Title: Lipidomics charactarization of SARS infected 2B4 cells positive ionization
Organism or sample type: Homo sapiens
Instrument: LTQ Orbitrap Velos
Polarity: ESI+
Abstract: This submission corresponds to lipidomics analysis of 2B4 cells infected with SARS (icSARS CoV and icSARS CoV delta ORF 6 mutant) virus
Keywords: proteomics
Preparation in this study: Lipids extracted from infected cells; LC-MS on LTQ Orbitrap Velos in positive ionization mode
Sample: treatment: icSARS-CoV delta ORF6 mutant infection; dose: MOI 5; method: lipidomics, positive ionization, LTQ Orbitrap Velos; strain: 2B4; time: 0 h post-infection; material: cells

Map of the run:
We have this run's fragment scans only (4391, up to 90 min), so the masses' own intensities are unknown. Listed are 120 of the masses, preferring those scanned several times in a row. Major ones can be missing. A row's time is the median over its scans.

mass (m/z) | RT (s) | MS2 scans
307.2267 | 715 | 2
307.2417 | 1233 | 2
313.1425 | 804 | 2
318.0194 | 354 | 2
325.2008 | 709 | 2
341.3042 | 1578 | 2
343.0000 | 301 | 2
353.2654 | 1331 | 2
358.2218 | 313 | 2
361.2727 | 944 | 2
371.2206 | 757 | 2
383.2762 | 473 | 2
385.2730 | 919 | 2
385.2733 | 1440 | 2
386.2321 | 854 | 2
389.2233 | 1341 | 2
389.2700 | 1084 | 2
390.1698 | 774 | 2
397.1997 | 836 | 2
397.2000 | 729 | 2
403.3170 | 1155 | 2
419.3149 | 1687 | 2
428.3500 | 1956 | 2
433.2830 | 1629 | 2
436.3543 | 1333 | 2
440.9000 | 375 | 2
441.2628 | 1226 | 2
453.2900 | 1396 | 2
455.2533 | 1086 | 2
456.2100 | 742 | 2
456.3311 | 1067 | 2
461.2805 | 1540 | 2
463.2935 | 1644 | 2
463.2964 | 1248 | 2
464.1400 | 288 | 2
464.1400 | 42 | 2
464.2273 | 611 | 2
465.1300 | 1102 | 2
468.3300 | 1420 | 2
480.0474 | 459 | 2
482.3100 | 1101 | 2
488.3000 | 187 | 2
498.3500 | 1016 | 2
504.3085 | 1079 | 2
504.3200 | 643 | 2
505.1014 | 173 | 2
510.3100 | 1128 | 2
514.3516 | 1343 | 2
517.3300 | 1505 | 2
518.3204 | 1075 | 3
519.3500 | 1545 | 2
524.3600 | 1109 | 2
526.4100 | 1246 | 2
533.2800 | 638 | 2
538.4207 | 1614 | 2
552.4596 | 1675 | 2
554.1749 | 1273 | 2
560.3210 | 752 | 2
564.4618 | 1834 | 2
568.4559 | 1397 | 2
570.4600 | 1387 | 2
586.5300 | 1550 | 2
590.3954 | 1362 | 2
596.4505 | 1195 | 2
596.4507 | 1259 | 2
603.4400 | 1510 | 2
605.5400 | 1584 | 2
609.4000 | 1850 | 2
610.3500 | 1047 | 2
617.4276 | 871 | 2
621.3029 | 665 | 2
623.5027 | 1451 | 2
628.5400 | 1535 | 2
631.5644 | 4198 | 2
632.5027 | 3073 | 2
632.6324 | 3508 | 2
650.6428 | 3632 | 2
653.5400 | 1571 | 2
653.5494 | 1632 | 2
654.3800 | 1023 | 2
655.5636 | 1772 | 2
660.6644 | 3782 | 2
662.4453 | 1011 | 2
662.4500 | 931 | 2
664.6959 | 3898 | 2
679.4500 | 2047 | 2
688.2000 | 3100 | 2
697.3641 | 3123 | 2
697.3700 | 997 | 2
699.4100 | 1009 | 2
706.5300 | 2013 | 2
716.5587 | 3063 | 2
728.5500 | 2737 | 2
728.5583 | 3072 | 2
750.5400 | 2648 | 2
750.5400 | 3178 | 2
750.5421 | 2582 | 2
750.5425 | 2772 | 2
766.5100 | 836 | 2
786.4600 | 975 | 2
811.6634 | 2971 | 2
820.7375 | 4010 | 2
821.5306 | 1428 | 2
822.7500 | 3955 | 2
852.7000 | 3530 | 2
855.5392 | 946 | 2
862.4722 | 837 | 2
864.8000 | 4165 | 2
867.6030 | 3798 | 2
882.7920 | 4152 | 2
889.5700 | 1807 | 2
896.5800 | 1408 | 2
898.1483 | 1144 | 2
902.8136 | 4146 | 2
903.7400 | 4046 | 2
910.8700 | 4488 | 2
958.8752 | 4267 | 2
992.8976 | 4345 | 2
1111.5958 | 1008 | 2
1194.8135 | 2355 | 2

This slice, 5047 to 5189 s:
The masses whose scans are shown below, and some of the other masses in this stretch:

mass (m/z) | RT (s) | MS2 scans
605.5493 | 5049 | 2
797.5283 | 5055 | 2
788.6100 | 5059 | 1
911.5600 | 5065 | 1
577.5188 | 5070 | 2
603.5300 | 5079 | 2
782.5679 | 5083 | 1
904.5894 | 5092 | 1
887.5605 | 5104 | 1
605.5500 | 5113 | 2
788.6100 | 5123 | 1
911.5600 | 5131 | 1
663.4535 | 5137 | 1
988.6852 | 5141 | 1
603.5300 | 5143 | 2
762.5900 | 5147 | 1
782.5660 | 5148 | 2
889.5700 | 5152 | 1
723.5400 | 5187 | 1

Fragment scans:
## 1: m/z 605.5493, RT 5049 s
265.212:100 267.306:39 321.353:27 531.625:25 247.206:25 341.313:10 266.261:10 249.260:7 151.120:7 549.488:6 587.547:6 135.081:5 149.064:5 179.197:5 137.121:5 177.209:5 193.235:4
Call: Fragments: 549.488 C35H65O4+, 247.206 C17H27O+, 135.081 C9H11O+. Tentative composition C39H73O4+.

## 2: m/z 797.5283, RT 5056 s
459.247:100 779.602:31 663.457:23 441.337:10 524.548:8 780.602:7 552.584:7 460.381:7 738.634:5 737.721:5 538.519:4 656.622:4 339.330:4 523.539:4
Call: Tentative composition C42H79NaO10P+.

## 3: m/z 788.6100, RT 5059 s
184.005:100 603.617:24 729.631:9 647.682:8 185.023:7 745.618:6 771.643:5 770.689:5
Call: Tentative composition C44H87NO8P+. A better scan would help confirm this. Much of the strong signal is not assigned to this ion.

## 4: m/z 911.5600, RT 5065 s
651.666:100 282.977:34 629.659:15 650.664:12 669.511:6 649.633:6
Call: Tentative composition C47H85NaO13P+. A better scan would help confirm this. Much of the strong signal is not assigned to this ion.

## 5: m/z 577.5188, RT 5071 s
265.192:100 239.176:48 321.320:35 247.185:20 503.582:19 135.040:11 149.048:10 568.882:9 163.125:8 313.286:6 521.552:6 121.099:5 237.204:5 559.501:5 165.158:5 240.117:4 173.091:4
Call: The ion is C37H69O4+. A better scan would help confirm this. Much of the strong signal is not assigned to this ion.

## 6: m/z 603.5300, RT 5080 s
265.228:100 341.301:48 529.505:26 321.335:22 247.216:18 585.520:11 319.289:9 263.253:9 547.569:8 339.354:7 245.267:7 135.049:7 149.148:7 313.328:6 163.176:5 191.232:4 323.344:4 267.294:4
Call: The ion is C39H71O4+. A better scan would help confirm this. Much of the strong signal is not assigned to this ion.

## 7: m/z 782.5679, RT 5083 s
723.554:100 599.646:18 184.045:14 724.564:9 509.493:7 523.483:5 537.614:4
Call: A weak lead: PC 36:4, C44H80NO8P, [M+H]+. A better scan would help confirm this.

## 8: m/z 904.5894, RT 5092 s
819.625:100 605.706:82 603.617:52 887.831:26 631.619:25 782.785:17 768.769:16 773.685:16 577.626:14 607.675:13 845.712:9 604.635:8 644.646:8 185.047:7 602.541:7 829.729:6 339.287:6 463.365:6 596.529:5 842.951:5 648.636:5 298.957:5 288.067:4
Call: Fragment formulas: 631.619 C46H79+, 577.626 C40H81O+. Tentative composition C47H87NO13P+.

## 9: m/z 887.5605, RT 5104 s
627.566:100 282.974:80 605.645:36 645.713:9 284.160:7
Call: Tentative composition C47H84O13P+. A better scan would help confirm this.

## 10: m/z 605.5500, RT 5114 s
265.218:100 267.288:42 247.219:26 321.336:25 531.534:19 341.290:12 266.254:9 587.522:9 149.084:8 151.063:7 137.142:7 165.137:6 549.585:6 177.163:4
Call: Tentative composition C39H73O4+.

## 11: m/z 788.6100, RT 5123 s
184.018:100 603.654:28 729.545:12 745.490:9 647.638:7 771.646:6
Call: Tentative composition C44H87NO8P+. A better scan would help confirm this. Much of the strong signal is not assigned to this ion.

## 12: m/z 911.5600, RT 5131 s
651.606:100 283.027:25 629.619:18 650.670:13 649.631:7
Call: A weak lead: PI 38:3, C47H85O13P, [M+Na]+.

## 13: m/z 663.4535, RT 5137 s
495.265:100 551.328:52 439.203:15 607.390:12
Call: Fragments: 551.328 C34H48O4P+, 495.265 C30H40O4P+, 439.203 C26H32O4P+. [M+H]+ of C42H63O4P; probably Tris(2,4-di-tert-butylphenyl)phosphate, CC(C)(C)c1ccc(OP(=O)(Oc2ccc(C(C)(C)C)cc2C(C)(C)C)Oc2ccc(C(C)(C)C)cc2C(C)(C)C)c(C(C)(C)C)c1 or a near isomer.
Chance of each structure for C42H63O4P [M+H]+: Tris(2,4-di-tert-butylphenyl)phosphate, CC(C)(C)c1ccc(OP(=O)(Oc2ccc(C(C)(C)C)cc2C(C)(C)C)Oc2ccc(C(C)(C)C)cc2C(C)(C)C)c(C(C)(C)C)c1: 0.43; tris(3,5-ditert-butylphenyl) phosphate, CC(C)(C)c1cc(OP(=O)(Oc2cc(C(C)(C)C)cc(C(C)(C)C)c2)Oc2cc(C(C)(C)C)cc(C(C)(C)C)c2)cc(C(C)(C)C)c1: 0.04; none of these: 0.53

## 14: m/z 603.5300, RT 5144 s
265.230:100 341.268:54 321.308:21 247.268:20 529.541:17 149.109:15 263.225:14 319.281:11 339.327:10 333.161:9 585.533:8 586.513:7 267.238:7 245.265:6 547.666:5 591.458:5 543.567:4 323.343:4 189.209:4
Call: The ion is C39H71O4+. A better scan would help confirm this. Much of the strong signal is not assigned to this ion.

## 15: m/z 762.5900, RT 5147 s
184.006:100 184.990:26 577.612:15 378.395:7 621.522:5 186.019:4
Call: Tentative composition C44H81N3O5P+. Another ion of the same compound would help confirm this.

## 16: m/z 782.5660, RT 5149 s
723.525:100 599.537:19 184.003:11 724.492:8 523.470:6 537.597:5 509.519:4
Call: Tentative composition C42H82NNaO8P+. A better scan would help confirm this.

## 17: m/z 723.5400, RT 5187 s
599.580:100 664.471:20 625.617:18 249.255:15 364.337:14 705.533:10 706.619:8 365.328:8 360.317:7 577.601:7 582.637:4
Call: Tentative composition C39H77N2NaO6P+.

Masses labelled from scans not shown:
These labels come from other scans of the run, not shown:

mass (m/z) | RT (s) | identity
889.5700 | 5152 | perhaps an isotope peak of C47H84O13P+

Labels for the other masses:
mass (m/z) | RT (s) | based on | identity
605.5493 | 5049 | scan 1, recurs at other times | tentatively C39H73O4+ (perhaps background, or a peak's tail)
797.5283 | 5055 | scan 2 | tentatively C42H79NaO10P+
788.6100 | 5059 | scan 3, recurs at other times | tentatively C44H87NO8P+ (the spectrum may be mixed) (perhaps background, or a peak's tail)
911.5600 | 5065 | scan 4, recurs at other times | tentatively C47H85NaO13P+ (the spectrum may be mixed) (perhaps background, or a peak's tail)
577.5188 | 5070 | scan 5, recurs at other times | probably C37H69O4+ (the spectrum may be mixed) (perhaps background, or a peak's tail)
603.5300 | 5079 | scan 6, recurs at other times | probably C39H71O4+ (the spectrum may be mixed) (perhaps background, or a peak's tail)
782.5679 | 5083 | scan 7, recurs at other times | tentatively PC 36:4, C44H80NO8P [M+H]+ (perhaps background, or a peak's tail)
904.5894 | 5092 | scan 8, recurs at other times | tentatively C47H87NO13P+ (perhaps background, or a peak's tail)
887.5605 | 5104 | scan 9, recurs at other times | tentatively C47H84O13P+ (perhaps background, or a peak's tail)
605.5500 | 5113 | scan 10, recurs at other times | tentatively C39H73O4+ (perhaps background, or a peak's tail)
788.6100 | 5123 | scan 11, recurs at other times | tentatively C44H87NO8P+ (the spectrum may be mixed) (perhaps background, or a peak's tail)
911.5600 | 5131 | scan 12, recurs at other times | tentatively PI 38:3, C47H85O13P [M+Na]+ (perhaps background, or a peak's tail)
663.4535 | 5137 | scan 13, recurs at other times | likely Tris(2,4-di-tert-butylphenyl)phosphate or an isomer, C42H63O4P [M+H]+, usually a lab contaminant (perhaps background, or a peak's tail)
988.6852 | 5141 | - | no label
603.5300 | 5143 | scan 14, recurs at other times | probably C39H71O4+ (the spectrum may be mixed) (perhaps background, or a peak's tail)
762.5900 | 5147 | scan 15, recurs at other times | tentatively C44H81N3O5P+ (perhaps background, or a peak's tail)
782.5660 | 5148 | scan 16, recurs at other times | tentatively C42H82NNaO8P+ (perhaps background, or a peak's tail)
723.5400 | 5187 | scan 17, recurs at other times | tentatively C39H77N2NaO6P+ (perhaps background, or a peak's tail)